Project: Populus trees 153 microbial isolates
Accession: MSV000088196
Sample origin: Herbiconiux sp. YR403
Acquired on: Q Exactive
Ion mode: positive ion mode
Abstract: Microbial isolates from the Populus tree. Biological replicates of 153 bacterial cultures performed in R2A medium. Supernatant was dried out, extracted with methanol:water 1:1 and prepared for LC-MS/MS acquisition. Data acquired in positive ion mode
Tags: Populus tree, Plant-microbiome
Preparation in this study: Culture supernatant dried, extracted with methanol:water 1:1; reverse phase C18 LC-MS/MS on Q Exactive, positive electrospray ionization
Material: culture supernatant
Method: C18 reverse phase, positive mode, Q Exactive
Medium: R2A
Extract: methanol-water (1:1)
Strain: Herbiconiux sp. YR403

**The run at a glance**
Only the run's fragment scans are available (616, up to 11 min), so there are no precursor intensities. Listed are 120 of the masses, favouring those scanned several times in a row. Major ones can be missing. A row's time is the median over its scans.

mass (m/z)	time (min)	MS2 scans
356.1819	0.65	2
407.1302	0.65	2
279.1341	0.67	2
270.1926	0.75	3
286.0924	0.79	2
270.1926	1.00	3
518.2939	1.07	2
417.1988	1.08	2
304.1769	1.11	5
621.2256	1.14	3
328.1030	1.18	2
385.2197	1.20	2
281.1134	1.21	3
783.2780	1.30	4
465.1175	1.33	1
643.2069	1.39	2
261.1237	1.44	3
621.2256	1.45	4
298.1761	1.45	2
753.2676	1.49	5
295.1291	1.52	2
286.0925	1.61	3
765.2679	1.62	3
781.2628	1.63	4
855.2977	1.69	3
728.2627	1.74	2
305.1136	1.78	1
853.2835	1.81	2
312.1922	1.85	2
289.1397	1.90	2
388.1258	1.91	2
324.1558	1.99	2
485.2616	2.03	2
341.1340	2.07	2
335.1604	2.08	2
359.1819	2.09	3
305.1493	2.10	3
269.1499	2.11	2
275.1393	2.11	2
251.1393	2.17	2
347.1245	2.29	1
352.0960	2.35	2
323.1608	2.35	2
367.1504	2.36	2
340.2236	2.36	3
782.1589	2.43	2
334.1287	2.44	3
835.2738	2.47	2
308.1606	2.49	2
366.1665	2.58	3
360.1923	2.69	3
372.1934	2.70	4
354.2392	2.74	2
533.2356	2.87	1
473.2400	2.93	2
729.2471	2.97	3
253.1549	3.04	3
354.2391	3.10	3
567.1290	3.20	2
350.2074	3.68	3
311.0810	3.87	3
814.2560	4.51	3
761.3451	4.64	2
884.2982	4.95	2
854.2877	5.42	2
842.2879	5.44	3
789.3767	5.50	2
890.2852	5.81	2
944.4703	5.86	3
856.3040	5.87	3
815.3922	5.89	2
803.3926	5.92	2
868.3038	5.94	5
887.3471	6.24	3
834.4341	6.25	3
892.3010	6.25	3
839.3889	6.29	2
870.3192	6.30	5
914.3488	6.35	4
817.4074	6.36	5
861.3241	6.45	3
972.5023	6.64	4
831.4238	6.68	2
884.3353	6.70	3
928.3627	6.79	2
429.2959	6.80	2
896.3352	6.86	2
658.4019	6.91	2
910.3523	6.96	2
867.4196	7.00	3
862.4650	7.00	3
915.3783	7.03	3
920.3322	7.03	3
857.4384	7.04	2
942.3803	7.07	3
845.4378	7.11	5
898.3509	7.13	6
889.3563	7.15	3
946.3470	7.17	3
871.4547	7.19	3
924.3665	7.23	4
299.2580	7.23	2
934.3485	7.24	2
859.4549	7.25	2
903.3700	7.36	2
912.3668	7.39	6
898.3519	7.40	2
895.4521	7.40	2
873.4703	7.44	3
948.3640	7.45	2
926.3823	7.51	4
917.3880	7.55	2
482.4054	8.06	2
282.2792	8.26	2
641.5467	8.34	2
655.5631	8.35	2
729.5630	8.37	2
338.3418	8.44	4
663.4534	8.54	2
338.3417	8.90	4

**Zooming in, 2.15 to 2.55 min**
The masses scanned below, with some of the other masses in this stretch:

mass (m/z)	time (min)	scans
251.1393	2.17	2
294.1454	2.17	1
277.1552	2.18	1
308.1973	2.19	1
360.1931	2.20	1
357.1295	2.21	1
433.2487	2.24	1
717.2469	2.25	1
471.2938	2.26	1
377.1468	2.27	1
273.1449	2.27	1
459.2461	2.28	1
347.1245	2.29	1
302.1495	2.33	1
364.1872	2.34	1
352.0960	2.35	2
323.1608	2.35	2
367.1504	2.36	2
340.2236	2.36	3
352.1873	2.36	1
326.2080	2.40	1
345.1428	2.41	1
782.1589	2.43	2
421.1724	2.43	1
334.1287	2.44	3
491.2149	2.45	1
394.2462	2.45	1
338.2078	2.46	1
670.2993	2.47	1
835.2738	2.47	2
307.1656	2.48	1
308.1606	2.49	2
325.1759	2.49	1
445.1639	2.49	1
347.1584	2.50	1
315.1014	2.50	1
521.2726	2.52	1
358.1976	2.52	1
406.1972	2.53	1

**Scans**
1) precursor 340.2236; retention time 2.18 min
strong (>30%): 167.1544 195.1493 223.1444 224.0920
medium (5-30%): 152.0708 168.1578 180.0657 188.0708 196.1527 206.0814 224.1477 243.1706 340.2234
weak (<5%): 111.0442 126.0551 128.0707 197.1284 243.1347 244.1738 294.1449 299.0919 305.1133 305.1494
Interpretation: Best ion formula, uncertain: C17H30N3O4+. Estimated probability 0.78.
Fragment ions: 111.0442 C6H7O2+; 152.0708 C8H10NO2+; 167.1544 C10H19N2+; 180.0657 C9H10NO3+; 195.1493 C11H19N2O+; 223.1444 C12H19N2O2+; 224.0920 C11H14NO4+; 243.1706 C12H23N2O3+; 340.2234 precursor

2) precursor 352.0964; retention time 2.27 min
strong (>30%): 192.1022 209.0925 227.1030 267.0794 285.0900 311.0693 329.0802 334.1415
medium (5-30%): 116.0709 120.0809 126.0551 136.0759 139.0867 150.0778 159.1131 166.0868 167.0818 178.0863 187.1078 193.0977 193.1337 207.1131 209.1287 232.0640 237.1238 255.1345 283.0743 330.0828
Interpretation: Candidate ion formulas, none certain: C15H18N3O5S+ 0.70. The first would be C15H17N3O5S as [M+H]+. If C15H18N3O5S+: fragment formulas: 311.0693 C13H15N2O5S+, 285.0900 C12H17N2O4S+, 283.0743 C12H15N2O4S+, 267.0794 C12H15N2O3S+, 237.1238 C12H17N2O3+, 232.0640 C9H14NO4S+, 227.1030 C10H15N2O4+, 209.0925 C10H13N2O3+, 207.1131 C11H15N2O2+, 193.0977 C10H13N2O2+, 192.1022 C11H14NO2+, 178.0863 C10H12NO2+, 167.0818 C8H11N2O2+, 166.0868 C9H12NO2+, 139.0867 C7H11N2O+, 136.0759 C8H10NO+, 126.0551 C6H8NO2+, 120.0809 C8H10N+, 116.0709 C5H10NO2+. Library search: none.

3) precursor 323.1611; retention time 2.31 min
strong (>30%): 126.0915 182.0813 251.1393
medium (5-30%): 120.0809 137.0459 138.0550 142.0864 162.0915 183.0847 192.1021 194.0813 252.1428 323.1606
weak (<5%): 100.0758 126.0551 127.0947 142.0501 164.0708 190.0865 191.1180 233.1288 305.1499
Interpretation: Best ion formula, uncertain: C16H23N2O5+. Estimated probability 0.83.
Fragment ions: 120.0809 C8H10N+; 126.0551 C6H8NO2+; 126.0915 C7H12NO+; 138.0550 C7H8NO2+; 142.0864 C7H12NO2+; 162.0915 C10H12NO+; 164.0708 C9H10NO2+; 182.0813 C9H12NO3+; 191.1180 C11H15N2O+; 192.1021 C11H14NO2+; 194.0813 C10H12NO3+; 251.1393 C13H19N2O3+; 323.1606 precursor

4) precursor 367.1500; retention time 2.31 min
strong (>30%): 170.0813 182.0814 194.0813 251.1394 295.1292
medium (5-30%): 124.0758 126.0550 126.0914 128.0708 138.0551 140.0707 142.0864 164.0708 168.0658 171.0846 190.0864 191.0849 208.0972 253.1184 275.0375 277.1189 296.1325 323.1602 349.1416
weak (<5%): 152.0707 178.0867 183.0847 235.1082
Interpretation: C17H23N2O7+; most likely C17H22N2O7 as [M+H]+. No structure assigned. Estimated probability 0.85.
Fragment ions: 124.0758 C7H10NO+; 126.0550 C6H8NO2+; 126.0914 C7H12NO+; 128.0708 C6H10NO2+; 138.0551 C7H8NO2+; 140.0707 C7H10NO2+; 142.0864 C7H12NO2+; 164.0708 C9H10NO2+; 168.0658 C8H10NO3+; 170.0813 C8H12NO3+; 178.0867 C10H12NO2+; 182.0814 C9H12NO3+; 190.0864 C11H12NO2+; 191.0849 C15H11+; 194.0813 C10H12NO3+; 208.0972 C11H14NO3+; 251.1394 C13H19N2O3+; 253.1184 C12H17N2O4+; 277.1189 C14H17N2O4+; 295.1292 C14H19N2O5+; 323.1602 C16H23N2O5+

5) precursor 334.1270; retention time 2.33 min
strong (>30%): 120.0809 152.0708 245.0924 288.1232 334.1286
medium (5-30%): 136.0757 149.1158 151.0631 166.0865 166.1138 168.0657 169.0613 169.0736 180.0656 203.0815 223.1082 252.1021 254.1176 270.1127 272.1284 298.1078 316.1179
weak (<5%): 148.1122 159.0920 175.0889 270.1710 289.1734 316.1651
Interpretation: C17H20NO6+; most likely C17H19NO6 as [M+H]+. No structure assigned. Estimated probability 0.96.
Fragment ions: 120.0809 C8H10N+; 136.0757 C8H10NO+; 148.1122 C10H14N+; 151.0631 C8H9NO2+•; 152.0708 C8H10NO2+; 166.0865 C9H12NO2+; 168.0657 C8H10NO3+; 169.0736 C8H11NO3+•; 180.0656 C9H10NO3+; 252.1021 C16H14NO2+; 254.1176 C16H16NO2+; 270.1127 C16H16NO3+; 272.1284 C16H18NO3+; 288.1232 C16H18NO4+; 298.1078 C17H16NO4+; 316.1179 C17H18NO5+; 334.1286 precursor

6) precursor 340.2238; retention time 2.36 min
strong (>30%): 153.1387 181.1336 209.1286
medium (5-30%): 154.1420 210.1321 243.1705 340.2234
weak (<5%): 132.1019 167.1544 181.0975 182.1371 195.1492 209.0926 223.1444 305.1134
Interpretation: C17H30N3O4+; most likely C17H29N3O4 as [M+H]+. No structure assigned. Estimated probability 0.98.
Fragment ions: 153.1387 C9H17N2+; 181.1336 C10H17N2O+; 209.1286 C11H17N2O2+; 243.1705 C12H23N2O3+; 340.2234 precursor

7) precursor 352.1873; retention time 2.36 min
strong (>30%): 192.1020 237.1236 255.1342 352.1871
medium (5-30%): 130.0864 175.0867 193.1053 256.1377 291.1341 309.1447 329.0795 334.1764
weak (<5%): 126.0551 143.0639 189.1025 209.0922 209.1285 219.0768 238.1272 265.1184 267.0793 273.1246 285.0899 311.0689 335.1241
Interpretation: C17H26N3O5+; most likely C17H25N3O5 as [M+H]+. No structure assigned. Estimated probability 0.86. Class: Carboxylic acids and derivatives.
Fragment ions: 130.0864 C6H12NO2+; 175.0867 C10H11N2O+; 192.1020 C11H14NO2+; 237.1236 C12H17N2O3+; 255.1342 C12H19N2O4+; 291.1341 C15H19N2O4+; 309.1447 C15H21N2O5+; 334.1764 C17H24N3O4+; 352.1871 precursor
Candidates for C17H25N3O5 [M+H]+, with the chance of each: NC(CCCCNCC(=O)c1ccco1)C(=O)N1CCCC1C(=O)O (in silico), p=12%; other, p=88%

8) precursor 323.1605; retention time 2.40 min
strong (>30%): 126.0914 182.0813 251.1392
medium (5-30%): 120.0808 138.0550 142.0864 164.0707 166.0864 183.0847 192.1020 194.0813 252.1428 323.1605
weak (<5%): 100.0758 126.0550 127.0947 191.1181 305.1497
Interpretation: Best ion formula, uncertain: C16H23N2O5+. Estimated probability 0.83.
Fragment ions: 120.0808 C8H10N+; 126.0914 C7H12NO+; 138.0550 C7H8NO2+; 142.0864 C7H12NO2+; 164.0707 C9H10NO2+; 166.0864 C9H12NO2+; 182.0813 C9H12NO3+; 192.1020 C11H14NO2+; 194.0813 C10H12NO3+; 251.1392 C13H19N2O3+; 323.1605 precursor

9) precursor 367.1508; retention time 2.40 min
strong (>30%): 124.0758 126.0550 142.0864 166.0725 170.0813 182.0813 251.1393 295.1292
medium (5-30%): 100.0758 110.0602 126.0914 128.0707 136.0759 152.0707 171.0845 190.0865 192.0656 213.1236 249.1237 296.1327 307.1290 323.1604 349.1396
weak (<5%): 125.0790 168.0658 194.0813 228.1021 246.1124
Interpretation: C17H23N2O7+; most likely C17H22N2O7 as [M+H]+. No structure assigned. Estimated probability 0.84.
Fragment ions: 100.0758 C5H10NO+; 110.0602 C6H8NO+; 124.0758 C7H10NO+; 126.0550 C6H8NO2+; 126.0914 C7H12NO+; 128.0707 C6H10NO2+; 136.0759 C8H10NO+; 142.0864 C7H12NO2+; 152.0707 C8H10NO2+; 168.0658 C8H10NO3+; 170.0813 C8H12NO3+; 182.0813 C9H12NO3+; 190.0865 C11H12NO2+; 192.0656 C10H10NO3+; 194.0813 C10H12NO3+; 213.1236 C10H17N2O3+; 228.1021 C14H14NO2+; 246.1124 C14H16NO3+; 249.1237 C13H17N2O3+; 251.1393 C13H19N2O3+; 295.1292 C14H19N2O5+; 307.1290 C15H19N2O5+; 323.1604 C16H23N2O5+; 349.1396 C17H21N2O6+

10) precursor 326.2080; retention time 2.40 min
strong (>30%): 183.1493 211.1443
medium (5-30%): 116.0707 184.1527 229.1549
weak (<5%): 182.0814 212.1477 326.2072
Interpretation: C16H28N3O4+; most likely C16H27N3O4 as [M+H]+. No structure assigned. Estimated probability 0.99.
Fragment ions: 116.0707 C5H10NO2+; 183.1493 C10H19N2O+; 211.1443 C11H19N2O2+; 229.1549 C11H21N2O3+; 326.2072 precursor
Candidates for C16H27N3O4 [M+H]+, with the chance of each: Pro-Ile-Pro, CCC(C)C(NC(=O)C1CCCN1)C(=O)N1CCCC1C(=O)O, p=47%; Pro-Leu-Pro, CC(C)CC(NC(=O)C1CCCN1)C(=O)N1CCCC1C(=O)O, p=14%; other, p=39%

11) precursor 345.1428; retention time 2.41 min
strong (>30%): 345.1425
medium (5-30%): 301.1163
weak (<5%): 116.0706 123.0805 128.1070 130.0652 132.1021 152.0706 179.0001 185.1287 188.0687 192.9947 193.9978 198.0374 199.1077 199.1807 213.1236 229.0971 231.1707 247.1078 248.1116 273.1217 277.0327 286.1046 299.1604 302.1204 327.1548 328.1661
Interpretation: Best ion formula, uncertain: C16H22N2NaO5+. Estimated probability 0.85.
Fragment ions: 116.0706 C5H10NO2+; 123.0805 C8H11O+; 128.1070 C7H14NO+; 130.0652 C9H8N+; 132.1021 C6H14NO2+; 152.0706 C8H10NO2+; 185.1287 C9H17N2O2+; 188.0687 C9H11NNaO2+; 198.0374 C6H9NNaO5+; 199.1077 C9H15N2O3+; 213.1236 C10H17N2O3+; 229.0971 C13H13N2O2+; 247.1078 C13H15N2O3+; 273.1217 C13H18N2NaO3+; 286.1046 C14H17NNaO4+; 301.1163 C14H18N2NaO4+; 345.1425 precursor
Candidates for C16H22N2O5 [M+Na]+, with the chance of each: Etifenin, CCc1cccc(CC)c1NC(=O)CN(CC(=O)O)CC(=O)O, p=23%; other, p=77%

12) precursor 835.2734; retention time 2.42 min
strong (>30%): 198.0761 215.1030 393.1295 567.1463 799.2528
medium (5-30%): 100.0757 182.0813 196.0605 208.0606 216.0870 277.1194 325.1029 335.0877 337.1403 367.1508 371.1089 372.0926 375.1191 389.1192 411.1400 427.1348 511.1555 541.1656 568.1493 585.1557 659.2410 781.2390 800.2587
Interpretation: Precursor loses 2 H2O to 799.2528, C6H8O6 to 659.2410. Low-mass fragments fit 100.0757 C5H10NO+. No confident formula. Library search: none.

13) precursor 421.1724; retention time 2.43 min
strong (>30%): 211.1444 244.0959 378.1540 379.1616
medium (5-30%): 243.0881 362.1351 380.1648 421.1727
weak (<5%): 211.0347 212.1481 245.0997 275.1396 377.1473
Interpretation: C19H25N4O7+; most likely C19H24N4O7 as [M+H]+. No structure assigned. A better scan would help confirm this. Estimated probability 0.84.
Fragment ions: 211.1444 C11H19N2O2+; 243.0881 C12H11N4O2+; 244.0959 C12H12N4O2+•; 362.1351 C17H20N3O6+; 379.1616 C17H23N4O6+; 421.1727 precursor
Candidates for C19H24N4O7 [M+H]+, with the chance of each: CC(=O)N1c2cc(C)c(C)cc2N(CC(O)C(O)C(O)CO)c2[nH]c(=O)[nH]c(=O)c21 (in silico), p=16%; other, p=84%

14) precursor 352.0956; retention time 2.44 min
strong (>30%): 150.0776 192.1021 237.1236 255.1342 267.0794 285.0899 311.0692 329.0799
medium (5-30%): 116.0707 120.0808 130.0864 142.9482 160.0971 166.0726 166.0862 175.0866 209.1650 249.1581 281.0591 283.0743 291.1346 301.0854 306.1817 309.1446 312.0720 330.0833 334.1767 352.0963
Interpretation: Low-mass fragments fit 160.0971 C7H14NO3+, 150.0776 C6H8N5+, 130.0864 C6H12NO2+, 120.0808 C8H10N+, 116.0707 C5H10NO2+. No confident formula. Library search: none.

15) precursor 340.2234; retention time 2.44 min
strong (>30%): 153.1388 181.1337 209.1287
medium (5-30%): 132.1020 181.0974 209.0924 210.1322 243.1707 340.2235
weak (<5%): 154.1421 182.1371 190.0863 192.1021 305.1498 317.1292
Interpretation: C17H30N3O4+; most likely C17H29N3O4 as [M+H]+. No structure assigned. Estimated probability 0.98.
Fragment ions: 132.1020 C6H14NO2+; 153.1388 C9H17N2+; 181.0974 C9H13N2O2+; 181.1337 C10H17N2O+; 209.0924 C10H13N2O3+; 209.1287 C11H17N2O2+; 243.1707 C12H23N2O3+; 340.2235 precursor

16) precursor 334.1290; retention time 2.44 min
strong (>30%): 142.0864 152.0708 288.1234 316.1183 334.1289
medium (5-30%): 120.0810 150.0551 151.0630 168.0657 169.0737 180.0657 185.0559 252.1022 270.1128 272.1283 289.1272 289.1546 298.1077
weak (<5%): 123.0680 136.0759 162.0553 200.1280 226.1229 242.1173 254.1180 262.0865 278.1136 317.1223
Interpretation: C17H20NO6+; most likely C17H19NO6 as [M+H]+. No structure assigned. Estimated probability 0.98.
Fragment ions: 120.0810 C8H10N+; 136.0759 C8H10NO+; 142.0864 C7H12NO2+; 150.0551 C8H8NO2+; 151.0630 C8H9NO2+•; 152.0708 C8H10NO2+; 162.0553 C9H8NO2+; 168.0657 C8H10NO3+; 169.0737 C8H11NO3+•; 180.0657 C9H10NO3+; 226.1229 C15H16NO+; 242.1173 C15H16NO2+; 252.1022 C16H14NO2+; 254.1180 C16H16NO2+; 262.0865 C17H12NO2+; 270.1128 C16H16NO3+; 272.1283 C16H18NO3+; 288.1234 C16H18NO4+; 298.1077 C17H16NO4+; 316.1183 C17H18NO5+; 334.1289 precursor

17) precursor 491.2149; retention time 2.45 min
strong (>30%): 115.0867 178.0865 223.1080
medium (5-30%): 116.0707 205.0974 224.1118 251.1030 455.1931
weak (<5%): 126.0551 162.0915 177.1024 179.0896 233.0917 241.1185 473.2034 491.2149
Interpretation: Low-mass fragments fit 116.0707 C5H10NO2+, 115.0867 C5H11N2O+. Candidate ion formulas, none certain: C23H31N4O8+ 0.15. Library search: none.

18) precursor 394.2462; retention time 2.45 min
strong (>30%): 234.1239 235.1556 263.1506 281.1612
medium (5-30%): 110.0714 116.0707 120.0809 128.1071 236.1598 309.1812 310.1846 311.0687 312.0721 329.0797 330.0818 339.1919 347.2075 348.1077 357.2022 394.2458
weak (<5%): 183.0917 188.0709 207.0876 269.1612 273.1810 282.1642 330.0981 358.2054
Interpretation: Low-mass fragments fit 128.1071 C7H14NO+, 120.0809 C8H10N+, 116.0707 C5H10NO2+, 110.0714 C5H8N3+. No confident formula. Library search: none.

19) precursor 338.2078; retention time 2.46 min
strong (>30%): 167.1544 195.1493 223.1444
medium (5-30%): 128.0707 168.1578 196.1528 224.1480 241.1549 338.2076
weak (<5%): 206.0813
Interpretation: C17H28N3O4+; most likely C17H27N3O4 as [M+H]+. No structure assigned. Estimated probability 0.89.
Fragment ions: 128.0707 C6H10NO2+; 167.1544 C10H19N2+; 195.1493 C11H19N2O+; 223.1444 C12H19N2O2+; 241.1549 C12H21N2O3+; 338.2076 precursor

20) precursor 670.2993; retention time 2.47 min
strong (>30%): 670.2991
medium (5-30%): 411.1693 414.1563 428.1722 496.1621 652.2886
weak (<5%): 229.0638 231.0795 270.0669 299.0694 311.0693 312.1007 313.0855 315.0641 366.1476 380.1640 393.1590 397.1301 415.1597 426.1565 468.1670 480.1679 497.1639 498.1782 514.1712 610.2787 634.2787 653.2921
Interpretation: Precursor loses H2O to 652.2886, 2 H2O to 634.2787, C2H4O2 to 610.2787. No confident formula. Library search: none.

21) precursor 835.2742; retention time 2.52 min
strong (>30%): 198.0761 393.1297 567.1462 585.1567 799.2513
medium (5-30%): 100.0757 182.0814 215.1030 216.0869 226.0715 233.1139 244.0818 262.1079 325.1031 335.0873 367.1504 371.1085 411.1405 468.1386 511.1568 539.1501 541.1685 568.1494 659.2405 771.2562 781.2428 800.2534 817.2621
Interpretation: Precursor loses H2O to 817.2621, 2 H2O to 799.2513, C6H8O6 to 659.2405. Low-mass fragments fit 100.0757 C5H10NO+. No confident formula. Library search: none.

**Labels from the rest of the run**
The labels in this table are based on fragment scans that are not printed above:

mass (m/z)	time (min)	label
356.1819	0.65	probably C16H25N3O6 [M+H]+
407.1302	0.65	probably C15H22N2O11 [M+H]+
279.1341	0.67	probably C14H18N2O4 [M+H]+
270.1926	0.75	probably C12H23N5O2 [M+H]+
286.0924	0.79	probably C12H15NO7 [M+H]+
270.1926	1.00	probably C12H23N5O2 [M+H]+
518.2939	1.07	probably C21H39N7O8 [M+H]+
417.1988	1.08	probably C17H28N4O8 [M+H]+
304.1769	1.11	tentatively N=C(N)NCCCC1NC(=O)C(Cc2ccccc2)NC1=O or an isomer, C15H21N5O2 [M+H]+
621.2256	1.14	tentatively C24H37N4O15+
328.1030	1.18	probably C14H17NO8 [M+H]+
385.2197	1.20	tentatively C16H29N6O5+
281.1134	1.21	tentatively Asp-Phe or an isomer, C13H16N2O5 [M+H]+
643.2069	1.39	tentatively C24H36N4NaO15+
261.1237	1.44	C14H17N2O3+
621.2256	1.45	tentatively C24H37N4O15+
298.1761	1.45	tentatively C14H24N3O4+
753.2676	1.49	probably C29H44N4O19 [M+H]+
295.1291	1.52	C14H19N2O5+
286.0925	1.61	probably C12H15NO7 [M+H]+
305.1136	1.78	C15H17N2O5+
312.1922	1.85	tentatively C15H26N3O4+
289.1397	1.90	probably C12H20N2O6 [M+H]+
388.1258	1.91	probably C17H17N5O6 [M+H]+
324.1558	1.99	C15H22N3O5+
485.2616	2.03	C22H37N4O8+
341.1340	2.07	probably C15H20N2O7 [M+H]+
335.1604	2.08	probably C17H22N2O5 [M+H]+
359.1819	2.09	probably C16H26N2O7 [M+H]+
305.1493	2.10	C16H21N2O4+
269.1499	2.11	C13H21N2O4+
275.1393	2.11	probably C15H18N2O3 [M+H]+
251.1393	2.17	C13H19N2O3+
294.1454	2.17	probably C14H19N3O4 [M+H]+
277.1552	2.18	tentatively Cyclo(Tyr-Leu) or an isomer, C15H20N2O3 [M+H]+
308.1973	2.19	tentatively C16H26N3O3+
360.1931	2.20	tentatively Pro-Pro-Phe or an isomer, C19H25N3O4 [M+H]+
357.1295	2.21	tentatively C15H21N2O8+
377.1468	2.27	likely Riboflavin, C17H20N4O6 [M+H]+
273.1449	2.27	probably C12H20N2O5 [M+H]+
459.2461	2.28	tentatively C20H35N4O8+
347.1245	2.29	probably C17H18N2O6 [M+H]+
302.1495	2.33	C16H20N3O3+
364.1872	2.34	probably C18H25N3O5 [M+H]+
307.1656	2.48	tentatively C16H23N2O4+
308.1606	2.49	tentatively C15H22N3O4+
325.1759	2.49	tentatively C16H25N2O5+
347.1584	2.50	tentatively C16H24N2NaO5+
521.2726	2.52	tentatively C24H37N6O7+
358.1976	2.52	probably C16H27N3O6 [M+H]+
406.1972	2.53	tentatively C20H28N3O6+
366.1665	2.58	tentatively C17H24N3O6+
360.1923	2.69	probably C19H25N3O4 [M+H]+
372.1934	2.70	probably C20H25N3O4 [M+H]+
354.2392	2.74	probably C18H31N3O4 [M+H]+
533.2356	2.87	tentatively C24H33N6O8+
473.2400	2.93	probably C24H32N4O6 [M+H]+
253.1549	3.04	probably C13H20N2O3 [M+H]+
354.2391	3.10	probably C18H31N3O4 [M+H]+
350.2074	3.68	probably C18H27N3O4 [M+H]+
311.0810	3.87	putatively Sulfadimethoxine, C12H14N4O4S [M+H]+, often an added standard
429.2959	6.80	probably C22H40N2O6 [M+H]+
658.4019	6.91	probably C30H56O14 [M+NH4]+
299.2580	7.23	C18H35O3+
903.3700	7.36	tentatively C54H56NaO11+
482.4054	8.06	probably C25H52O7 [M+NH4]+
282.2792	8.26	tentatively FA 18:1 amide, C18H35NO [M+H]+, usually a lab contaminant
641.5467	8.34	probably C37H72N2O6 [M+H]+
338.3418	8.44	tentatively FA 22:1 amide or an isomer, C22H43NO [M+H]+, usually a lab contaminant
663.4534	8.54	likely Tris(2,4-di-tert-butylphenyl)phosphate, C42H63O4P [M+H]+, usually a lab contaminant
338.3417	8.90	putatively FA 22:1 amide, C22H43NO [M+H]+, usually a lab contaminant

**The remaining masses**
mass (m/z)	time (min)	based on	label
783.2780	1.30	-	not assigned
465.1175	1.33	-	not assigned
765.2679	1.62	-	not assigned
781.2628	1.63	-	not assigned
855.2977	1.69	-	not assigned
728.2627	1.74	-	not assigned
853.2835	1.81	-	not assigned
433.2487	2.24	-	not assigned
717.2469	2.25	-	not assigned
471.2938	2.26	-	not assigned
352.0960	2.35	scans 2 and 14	not assigned
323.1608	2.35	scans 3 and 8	tentatively C16H23N2O5+
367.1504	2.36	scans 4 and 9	probably C17H22N2O7 [M+H]+
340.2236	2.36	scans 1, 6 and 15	probably C17H29N3O4 [M+H]+
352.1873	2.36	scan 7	probably C17H25N3O5 [M+H]+
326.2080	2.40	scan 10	probably C16H27N3O4 [M+H]+
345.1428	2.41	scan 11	tentatively C16H22N2NaO5+
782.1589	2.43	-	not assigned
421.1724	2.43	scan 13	probably C19H24N4O7 [M+H]+
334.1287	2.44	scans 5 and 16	probably C17H19NO6 [M+H]+
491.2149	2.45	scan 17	not assigned
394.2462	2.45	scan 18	not assigned
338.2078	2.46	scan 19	probably C17H27N3O4 [M+H]+
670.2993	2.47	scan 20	not assigned
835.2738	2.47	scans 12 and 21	not assigned
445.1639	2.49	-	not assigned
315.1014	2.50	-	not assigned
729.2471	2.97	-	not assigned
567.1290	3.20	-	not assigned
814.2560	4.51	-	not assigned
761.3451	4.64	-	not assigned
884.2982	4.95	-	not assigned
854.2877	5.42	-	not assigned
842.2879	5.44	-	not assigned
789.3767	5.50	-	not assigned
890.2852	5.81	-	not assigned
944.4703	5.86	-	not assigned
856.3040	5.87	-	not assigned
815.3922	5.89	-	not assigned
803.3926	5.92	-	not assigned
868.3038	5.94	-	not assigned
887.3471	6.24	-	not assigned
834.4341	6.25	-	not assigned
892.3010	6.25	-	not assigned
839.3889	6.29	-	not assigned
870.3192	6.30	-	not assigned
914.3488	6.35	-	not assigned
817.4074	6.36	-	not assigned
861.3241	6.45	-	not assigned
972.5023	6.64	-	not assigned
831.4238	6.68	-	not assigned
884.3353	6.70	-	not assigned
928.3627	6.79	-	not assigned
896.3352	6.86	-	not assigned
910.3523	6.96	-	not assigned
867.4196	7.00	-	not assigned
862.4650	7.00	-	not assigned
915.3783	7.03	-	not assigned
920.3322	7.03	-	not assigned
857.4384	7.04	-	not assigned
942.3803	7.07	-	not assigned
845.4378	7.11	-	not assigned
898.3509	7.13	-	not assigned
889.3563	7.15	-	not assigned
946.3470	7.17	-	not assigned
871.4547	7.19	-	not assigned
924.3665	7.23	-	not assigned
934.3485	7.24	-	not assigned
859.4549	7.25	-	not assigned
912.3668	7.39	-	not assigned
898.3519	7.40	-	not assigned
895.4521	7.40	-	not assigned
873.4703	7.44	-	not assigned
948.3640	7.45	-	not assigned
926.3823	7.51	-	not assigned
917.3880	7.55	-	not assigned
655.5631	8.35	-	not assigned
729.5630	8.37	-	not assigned